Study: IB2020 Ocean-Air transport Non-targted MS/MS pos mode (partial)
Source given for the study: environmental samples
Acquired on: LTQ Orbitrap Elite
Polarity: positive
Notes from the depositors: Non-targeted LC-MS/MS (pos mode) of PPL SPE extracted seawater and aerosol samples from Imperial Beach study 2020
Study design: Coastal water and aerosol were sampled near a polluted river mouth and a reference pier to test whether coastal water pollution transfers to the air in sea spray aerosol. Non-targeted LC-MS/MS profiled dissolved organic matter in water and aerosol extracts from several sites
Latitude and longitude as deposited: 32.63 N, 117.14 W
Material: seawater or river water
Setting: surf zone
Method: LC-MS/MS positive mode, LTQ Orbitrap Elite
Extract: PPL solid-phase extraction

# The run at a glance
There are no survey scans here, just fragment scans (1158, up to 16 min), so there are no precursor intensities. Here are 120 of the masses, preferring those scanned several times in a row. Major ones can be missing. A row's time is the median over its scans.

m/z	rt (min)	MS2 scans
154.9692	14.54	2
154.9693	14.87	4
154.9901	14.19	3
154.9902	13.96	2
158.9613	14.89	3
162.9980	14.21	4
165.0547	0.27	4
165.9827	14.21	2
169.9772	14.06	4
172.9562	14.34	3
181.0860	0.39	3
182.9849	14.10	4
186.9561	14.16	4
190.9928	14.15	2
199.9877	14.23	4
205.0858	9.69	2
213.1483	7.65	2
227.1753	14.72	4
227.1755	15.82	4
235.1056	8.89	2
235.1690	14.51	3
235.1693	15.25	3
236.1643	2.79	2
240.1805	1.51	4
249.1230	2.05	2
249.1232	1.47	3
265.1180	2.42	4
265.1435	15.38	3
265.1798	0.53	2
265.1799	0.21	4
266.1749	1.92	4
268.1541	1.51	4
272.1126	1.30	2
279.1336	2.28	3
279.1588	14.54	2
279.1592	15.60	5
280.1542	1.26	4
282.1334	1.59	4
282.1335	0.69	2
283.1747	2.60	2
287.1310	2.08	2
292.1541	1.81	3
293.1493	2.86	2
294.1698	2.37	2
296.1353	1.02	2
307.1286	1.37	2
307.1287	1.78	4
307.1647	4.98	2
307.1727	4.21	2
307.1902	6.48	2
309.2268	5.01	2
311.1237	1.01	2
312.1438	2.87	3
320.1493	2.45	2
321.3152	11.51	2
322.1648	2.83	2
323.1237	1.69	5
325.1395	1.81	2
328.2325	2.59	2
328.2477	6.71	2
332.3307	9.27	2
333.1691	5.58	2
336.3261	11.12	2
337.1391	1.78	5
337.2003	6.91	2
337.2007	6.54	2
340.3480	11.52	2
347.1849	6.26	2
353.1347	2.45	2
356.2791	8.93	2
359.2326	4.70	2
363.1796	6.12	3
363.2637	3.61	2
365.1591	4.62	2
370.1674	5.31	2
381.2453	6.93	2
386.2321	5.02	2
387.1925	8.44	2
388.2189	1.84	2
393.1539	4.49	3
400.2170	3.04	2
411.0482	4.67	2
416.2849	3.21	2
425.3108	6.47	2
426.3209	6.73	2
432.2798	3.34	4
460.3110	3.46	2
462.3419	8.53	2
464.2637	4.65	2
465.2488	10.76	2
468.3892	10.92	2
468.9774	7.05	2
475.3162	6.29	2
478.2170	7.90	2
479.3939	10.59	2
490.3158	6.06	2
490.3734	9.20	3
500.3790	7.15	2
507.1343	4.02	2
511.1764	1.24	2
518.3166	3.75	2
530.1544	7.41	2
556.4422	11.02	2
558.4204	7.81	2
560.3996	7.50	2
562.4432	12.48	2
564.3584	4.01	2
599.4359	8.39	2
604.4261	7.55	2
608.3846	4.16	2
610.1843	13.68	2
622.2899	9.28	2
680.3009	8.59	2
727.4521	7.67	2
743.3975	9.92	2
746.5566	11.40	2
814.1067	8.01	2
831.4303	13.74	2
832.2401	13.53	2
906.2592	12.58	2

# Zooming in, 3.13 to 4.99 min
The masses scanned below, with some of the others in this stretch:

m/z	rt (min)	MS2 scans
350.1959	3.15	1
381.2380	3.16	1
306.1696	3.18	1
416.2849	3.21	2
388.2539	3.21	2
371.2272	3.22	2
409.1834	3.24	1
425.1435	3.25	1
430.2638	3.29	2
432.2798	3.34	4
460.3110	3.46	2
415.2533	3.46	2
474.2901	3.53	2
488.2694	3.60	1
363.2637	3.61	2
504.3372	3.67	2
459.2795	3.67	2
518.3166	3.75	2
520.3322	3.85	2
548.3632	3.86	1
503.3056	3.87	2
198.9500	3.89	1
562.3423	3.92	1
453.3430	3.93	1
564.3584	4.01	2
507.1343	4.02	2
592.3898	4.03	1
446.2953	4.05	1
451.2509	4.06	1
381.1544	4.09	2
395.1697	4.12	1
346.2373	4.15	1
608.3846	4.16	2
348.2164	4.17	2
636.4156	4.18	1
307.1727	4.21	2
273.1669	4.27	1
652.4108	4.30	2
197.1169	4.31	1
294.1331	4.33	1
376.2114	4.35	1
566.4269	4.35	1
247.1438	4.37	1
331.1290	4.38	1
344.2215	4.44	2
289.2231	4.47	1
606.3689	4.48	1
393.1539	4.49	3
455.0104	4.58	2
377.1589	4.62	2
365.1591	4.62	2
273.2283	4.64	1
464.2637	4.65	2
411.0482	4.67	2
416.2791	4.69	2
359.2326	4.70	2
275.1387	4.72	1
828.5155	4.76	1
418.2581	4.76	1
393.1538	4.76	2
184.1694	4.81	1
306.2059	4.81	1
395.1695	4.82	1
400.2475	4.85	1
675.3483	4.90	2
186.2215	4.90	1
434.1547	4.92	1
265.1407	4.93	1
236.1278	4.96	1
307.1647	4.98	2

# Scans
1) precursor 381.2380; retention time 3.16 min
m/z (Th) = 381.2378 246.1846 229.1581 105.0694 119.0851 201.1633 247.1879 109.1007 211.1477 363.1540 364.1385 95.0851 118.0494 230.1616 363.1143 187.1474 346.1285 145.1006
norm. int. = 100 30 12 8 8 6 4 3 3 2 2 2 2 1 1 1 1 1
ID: Formula C20H32N2O5 ([M+H]+), rings plus double bonds: 6. No structure assigned.

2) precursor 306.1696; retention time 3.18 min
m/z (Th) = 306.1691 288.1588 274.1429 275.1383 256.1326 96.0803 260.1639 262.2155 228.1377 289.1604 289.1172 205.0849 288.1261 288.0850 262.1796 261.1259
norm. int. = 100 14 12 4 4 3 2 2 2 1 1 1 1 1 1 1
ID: C17H24NO4+; most likely C17H23NO4 as [M+H]+. No structure assigned. Estimated probability 0.92.
Chance of each structure for C17H23NO4 [M+H]+:
  COC1CC=C2CCN3CCCC4(O)COC(=O)C=C4C23C1 (0.21)
  COC1CC=C2CCN3CCCC4(CO)OC(=O)C=C4C23C1 (0.06)
  CCC1=CC2CC3(OC(=O)C=C13)C1CCC(C(OC)OC)N21 (0.04)
  COC(=O)CCC1CC2=CC(=O)OC23CC1N1CCCCC13 (in silico) (0.03)
  not listed (0.66)

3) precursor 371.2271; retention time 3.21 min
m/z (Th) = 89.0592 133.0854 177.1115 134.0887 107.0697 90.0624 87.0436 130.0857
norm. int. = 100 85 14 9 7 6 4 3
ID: Composition C16H35O9+; not identified further. Estimated probability 0.99.

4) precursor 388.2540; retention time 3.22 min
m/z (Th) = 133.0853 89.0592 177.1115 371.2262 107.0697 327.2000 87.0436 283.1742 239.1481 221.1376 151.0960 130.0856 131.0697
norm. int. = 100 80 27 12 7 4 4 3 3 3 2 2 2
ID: [M+NH4]+ of C16H34O9: Octaethylene glycol, OCCOCCOCCOCCOCCOCCOCCOCCO. Estimated probability 0.90.
Chance of each structure for C16H34O9 [M+NH4]+:
  Octaethylene glycol, OCCOCCOCCOCCOCCOCCOCCOCCO (0.90)
  not listed (0.10)

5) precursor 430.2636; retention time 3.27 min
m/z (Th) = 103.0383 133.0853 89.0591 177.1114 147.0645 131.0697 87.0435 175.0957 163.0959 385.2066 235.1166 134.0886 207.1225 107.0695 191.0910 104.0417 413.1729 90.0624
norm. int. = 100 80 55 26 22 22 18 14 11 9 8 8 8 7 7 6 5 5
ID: C18H40NO10+; most likely C18H36O10 as [M+NH4]+. No structure assigned. Estimated probability 0.92.
Chance of each structure for C18H36O10 [M+NH4]+:
  CCOC(=O)COCCOCCOCCOCCOCCOCCOCCO (0.35)
  COC(=O)CCOCCOCCOCCOCCOCCOCCOCCO (0.13)
  not listed (0.52)

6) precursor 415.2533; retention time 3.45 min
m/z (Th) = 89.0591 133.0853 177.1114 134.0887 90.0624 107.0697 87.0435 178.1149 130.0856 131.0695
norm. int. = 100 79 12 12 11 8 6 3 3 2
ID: Formula C18H38O10, ion [M+H]+. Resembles Nonaethylene glycol (OCCOCCOCCOCCOCCOCCOCCOCCOCCO) but not peak for peak; possibly an isomer.

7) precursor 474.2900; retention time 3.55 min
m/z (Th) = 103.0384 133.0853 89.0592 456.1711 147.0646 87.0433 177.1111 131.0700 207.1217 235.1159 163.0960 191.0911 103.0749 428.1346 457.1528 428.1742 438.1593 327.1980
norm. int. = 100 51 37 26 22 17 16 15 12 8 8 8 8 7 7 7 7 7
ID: C20H44NO11+; most likely C20H40O11 as [M+NH4]+. No structure assigned. Estimated probability 0.94.
Chance of each structure:
  CCOC(=O)COCCOCCOCCOCCOCCOCCOCCOCCO as [M+NH4]+ (in silico) (0.12)
  COC(=O)CCOCCOCCOCCOCCOCCOCCOCCOCCO as [M+NH4]+ (0.04)
  NOCCOCCOCCOCCOCCOCCOCCOCCOCCOCCO as [M+H]+ (0.04)
  not listed (0.80)

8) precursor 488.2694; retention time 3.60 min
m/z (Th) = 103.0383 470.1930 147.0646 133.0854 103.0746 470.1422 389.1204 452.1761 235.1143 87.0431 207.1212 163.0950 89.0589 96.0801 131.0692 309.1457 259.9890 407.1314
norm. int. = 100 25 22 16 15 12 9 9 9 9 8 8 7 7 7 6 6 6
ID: C20H42NO12+; most likely C20H38O12 as [M+NH4]+. No structure assigned. Estimated probability 0.93.
Chance of each structure for C20H38O12 [M+NH4]+:
  CC(=O)OCCOCCOCCOCCOCCOCCOCCOCCOCC(=O)O (0.07)
  COC(=O)CCOCCOCCOCCOCCOCCOCCOCCOCC(=O)O (0.04)
  not listed (0.89)

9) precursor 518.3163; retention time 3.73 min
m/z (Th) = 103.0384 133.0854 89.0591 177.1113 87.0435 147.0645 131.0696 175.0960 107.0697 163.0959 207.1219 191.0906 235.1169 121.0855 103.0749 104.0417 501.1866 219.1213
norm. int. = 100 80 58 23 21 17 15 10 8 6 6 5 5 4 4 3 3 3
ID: C22H48NO12+; most likely C22H44O12 as [M+NH4]+. No structure assigned. Estimated probability 0.93.
Chance of each structure for C22H44O12 [M+NH4]+:
  CCOC(=O)COCCOCCOCCOCCOCCOCCOCCOCCOCCO (in silico) (0.20)
  COC(=O)CCOCCOCCOCCOCCOCCOCCOCCOCCOCCO (0.03)
  not listed (0.77)

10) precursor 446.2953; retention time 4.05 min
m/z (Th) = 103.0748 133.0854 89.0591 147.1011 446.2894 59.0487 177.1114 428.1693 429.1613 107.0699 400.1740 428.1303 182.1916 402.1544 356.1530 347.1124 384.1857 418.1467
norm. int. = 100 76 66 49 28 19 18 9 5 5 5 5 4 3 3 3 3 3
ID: Likely nonaethylene glycol monomethyl ether, COCCOCCOCCOCCOCCOCCOCCOCCOCCO (C19H40O10, [M+NH4]+). Estimated probability 0.73.
Chance of each structure for C19H40O10 [M+NH4]+:
  nonaethylene glycol monomethyl ether, COCCOCCOCCOCCOCCOCCOCCOCCOCCO (0.73)
  not listed (0.27)

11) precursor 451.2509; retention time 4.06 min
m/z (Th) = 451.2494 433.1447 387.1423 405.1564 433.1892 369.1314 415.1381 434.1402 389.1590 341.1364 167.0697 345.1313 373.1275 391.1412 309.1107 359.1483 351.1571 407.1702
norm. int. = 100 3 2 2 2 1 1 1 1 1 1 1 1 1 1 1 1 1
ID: Appears at about the same time as scan 10, and the two masses fit one molecule, C19H40O10, as [M+NH4]+ there and [M+Na]+ here. So this ion is probably C19H40NaO10+.

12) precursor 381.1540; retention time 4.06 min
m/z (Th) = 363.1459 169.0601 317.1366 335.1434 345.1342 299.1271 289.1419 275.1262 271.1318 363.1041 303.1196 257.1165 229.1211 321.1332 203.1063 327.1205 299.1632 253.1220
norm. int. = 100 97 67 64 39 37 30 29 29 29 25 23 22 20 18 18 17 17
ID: Mass differences fit 3 H2O to 327.1205, CH2O2 + H2O to 317.1366. Fragments with one fitting formula: 169.0601 C7H9N2O3+.

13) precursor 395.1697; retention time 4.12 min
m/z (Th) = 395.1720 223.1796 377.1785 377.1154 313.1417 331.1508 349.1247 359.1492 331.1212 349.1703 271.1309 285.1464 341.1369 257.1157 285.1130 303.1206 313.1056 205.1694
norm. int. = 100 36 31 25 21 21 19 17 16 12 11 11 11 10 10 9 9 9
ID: C20H27O8+; most likely C20H26O8 as [M+H]+. No structure assigned.

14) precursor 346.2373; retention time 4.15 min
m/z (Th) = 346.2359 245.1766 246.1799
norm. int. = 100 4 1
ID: Composition C21H32NO3+; not identified further. Estimated probability 0.91.

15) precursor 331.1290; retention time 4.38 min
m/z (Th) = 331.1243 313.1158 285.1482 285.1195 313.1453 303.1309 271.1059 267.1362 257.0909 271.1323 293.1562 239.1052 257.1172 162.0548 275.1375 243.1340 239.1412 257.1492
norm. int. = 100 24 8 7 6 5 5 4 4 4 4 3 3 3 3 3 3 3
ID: Mass differences fit C2H4O2 to 271.1059.

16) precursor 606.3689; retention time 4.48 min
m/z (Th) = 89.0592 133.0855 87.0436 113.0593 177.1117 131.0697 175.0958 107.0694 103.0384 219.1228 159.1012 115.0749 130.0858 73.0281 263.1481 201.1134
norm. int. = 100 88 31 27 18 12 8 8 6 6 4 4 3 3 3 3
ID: Level 3: related to the [M+NH4]+ ion of dodecaethylene glycol, OCCOCCOCCOCCOCCOCCOCCOCCOCCOCCOCCOCCO, with +C2H2O (+42.0106 Da). So [M+NH4]+ of C26H52O14. Treat the relationship as a lead only.

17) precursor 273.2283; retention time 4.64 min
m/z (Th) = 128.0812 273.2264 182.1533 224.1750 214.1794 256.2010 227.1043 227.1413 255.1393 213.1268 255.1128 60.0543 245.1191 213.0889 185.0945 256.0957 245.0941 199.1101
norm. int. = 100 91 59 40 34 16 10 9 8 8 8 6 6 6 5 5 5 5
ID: Ranked ion formulas (unconfirmed): C13H29N4O2+ 0.86. The first would be C13H28N4O2 as [M+H]+. Mass differences fit NH3 to 256.2010. Fragments with one fitting formula: 128.0812 C5H10N3O+.

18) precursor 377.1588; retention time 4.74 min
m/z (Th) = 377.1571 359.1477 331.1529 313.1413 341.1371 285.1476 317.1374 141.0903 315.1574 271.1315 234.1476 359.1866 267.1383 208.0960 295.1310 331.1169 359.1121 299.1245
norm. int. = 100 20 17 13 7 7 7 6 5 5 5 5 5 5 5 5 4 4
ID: C20H25O7+; most likely C20H24O7 as [M+H]+. No structure assigned. Estimated probability 0.92.

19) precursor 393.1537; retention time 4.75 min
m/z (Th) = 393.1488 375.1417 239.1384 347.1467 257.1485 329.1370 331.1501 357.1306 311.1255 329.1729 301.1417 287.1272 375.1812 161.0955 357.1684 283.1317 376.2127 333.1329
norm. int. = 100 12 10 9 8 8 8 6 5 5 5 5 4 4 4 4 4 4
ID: Mass differences fit H2O to 375.1417, 2 H2O to 357.1306, CH2O2 to 347.1467, CH2O2 + H2O to 329.1370.

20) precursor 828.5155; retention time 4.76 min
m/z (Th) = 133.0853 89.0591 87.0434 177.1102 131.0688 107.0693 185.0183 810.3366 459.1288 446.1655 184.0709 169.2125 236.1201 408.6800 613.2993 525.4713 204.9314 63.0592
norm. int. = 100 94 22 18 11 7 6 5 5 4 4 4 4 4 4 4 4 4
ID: Ion formula probably C36H78NO19+. Another ion of the same compound would help confirm this. Estimated probability 0.69.

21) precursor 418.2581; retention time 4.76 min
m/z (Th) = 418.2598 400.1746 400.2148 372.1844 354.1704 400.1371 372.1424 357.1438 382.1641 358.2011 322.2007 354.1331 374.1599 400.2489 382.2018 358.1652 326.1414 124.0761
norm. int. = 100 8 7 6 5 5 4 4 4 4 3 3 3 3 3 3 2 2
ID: No annotation.

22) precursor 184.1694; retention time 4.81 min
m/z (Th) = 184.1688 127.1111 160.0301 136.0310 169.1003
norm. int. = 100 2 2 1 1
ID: Composition C11H22NO+; not identified further.

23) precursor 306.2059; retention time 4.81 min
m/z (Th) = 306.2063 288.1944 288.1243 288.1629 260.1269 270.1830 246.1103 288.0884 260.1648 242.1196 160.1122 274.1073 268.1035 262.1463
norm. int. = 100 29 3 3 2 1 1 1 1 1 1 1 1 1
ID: C18H28NO3+; most likely C18H27NO3 as [M+H]+. No structure assigned. Estimated probability 0.89.
Chance of each structure for C18H27NO3 [M+H]+:
  Preubetain E, CN1C(CCCCCC(=O)O)CC(O)C1Cc1ccccc1 (0.10)
  CCCCCC(O)C=CCNC(Cc1ccccc1)C(=O)O (0.03)
  CC(CCC(=O)O)C1CCC2C3CCC(=O)NC3=CCC12C (0.03)
  not listed (0.84)

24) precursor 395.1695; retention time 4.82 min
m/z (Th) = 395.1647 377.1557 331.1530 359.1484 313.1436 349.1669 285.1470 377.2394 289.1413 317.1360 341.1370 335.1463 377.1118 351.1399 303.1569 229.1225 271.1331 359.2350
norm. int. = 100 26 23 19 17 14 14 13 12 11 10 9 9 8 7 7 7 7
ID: Mass differences fit 3 H2O to 341.1370, C2H4O2 to 335.1463, CH2O2 + H2O to 331.1530.

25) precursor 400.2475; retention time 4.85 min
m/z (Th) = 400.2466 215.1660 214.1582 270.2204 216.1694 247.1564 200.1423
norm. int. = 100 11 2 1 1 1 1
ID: Ion formula probably C24H34NO4+. A better scan would help confirm this. Estimated probability 0.79.

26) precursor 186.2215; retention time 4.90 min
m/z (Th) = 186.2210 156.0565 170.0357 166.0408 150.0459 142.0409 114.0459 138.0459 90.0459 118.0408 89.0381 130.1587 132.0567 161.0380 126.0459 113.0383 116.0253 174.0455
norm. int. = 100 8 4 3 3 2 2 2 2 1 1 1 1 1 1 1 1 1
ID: Ion formula probably C12H28N+. This spectrum alone may not be enough to confirm it.

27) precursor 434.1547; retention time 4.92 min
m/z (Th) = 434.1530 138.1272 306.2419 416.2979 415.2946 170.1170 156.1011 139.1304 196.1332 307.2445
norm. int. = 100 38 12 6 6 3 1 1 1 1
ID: Fragments with one fitting formula: 170.1170 C9H16NO2+, 138.1272 C9H16N+.

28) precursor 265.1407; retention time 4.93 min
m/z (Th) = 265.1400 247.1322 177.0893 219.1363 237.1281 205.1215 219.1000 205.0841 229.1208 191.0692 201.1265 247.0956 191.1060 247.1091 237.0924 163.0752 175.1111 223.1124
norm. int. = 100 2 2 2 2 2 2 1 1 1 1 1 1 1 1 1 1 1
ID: Ion formula probably C13H22NaO4+. A better scan would help confirm this.

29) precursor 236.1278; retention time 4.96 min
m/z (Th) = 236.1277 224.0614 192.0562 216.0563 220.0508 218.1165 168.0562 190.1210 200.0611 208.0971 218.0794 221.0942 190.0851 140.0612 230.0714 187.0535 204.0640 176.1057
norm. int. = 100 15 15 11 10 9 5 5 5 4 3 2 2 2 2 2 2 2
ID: C13H18NO3+; most likely C13H17NO3 as [M+H]+. No structure assigned.

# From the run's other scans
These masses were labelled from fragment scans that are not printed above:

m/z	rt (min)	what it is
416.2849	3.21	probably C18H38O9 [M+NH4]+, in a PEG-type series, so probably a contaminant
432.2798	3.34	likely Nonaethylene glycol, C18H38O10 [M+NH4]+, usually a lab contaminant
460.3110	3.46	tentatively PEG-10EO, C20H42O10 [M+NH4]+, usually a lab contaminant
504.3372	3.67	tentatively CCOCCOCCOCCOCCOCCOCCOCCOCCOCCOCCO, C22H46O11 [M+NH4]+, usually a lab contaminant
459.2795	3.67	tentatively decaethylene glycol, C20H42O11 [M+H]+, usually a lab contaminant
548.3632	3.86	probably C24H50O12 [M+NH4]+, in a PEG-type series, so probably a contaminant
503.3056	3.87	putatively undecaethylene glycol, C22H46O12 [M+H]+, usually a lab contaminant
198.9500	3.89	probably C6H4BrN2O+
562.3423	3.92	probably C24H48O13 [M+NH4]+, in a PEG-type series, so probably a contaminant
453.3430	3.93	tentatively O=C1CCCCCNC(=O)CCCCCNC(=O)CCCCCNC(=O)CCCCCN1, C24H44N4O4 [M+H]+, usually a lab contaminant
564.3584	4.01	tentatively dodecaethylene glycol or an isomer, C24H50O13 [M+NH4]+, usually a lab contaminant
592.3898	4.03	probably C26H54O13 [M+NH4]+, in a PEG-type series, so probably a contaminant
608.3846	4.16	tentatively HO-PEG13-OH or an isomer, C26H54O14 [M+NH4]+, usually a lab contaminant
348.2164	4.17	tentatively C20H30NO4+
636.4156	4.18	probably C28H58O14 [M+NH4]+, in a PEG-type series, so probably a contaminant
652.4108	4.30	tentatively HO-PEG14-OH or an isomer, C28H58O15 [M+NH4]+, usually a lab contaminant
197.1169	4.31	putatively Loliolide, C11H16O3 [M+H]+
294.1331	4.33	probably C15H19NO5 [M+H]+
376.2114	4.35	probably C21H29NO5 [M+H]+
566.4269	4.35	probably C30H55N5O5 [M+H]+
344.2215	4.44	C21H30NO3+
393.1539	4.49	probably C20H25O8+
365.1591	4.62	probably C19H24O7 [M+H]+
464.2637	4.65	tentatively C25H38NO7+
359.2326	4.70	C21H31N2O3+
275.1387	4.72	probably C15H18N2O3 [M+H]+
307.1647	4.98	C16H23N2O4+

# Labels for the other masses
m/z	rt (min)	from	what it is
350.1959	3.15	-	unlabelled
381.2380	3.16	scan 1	probably C20H32N2O5 [M+H]+
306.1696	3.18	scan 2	probably C17H23NO4 [M+H]+
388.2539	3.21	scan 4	Octaethylene glycol, C16H34O9 [M+NH4]+, usually a lab contaminant
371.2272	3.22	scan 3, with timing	probably [M+H]+ of the molecule that gives 388.2539 (Octaethylene glycol), usually a lab contaminant
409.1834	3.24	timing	probably [M+K]+ of the molecule that gives 388.2539 (Octaethylene glycol), usually a lab contaminant
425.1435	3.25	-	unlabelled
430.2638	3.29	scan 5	probably C18H36O10 [M+NH4]+, in a PEG-type series, so probably a contaminant
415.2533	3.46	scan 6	tentatively Nonaethylene glycol or an isomer, C18H38O10 [M+H]+, usually a lab contaminant
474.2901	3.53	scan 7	probably C20H40O11 [M+NH4]+, in a PEG-type series, so probably a contaminant
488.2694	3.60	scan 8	probably C20H38O12 [M+NH4]+
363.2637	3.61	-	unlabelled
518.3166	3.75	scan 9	probably C22H44O12 [M+NH4]+, in a PEG-type series, so probably a contaminant
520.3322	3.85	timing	probably [M+NH4]+ of the molecule that gives 503.3056 (putatively undecaethylene glycol), usually a lab contaminant
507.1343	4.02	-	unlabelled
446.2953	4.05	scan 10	likely nonaethylene glycol monomethyl ether, C19H40O10 [M+NH4]+, usually a lab contaminant
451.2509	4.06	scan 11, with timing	probably [M+Na]+ of the molecule that gives 446.2953 (likely nonaethylene glycol monomethyl ether), usually a lab contaminant
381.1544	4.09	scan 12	unlabelled
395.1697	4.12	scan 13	probably C20H26O8 [M+H]+
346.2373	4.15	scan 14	C21H32NO3+
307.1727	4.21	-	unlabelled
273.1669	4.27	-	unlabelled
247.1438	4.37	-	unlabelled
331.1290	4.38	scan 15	unlabelled
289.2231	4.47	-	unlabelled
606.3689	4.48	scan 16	probably C26H52O14 [M+NH4]+
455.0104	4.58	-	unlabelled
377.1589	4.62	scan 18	probably C20H24O7 [M+H]+
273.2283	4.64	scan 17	unlabelled
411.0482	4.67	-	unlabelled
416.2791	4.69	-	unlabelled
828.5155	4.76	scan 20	tentatively C36H78NO19+
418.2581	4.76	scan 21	unlabelled
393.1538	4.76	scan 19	unlabelled
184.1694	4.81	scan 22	probably C11H22NO+
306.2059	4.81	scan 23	probably C18H27NO3 [M+H]+
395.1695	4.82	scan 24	unlabelled
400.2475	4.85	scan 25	tentatively C24H34NO4+
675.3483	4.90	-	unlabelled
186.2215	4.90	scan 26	tentatively C12H28N+
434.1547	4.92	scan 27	unlabelled
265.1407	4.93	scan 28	tentatively C13H22NaO4+
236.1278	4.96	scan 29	probably C13H17NO3 [M+H]+

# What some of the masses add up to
- At 3.21 min, 3 masses probably come from one molecule, Octaethylene glycol (C16H34O9), usually a lab contaminant: 388.2539 [M+NH4]+, 371.2272 [M+H]+ and 409.1834 [M+K]+.
- At 3.87 min, 2 masses probably come from one molecule, putatively undecaethylene glycol (C22H46O12), usually a lab contaminant: 503.3056 [M+H]+ and 520.3322 [M+NH4]+.
- At 4.05 min, 2 masses probably come from one molecule, likely nonaethylene glycol monomethyl ether (C19H40O10), usually a lab contaminant: 446.2953 [M+NH4]+ and 451.2509 [M+Na]+.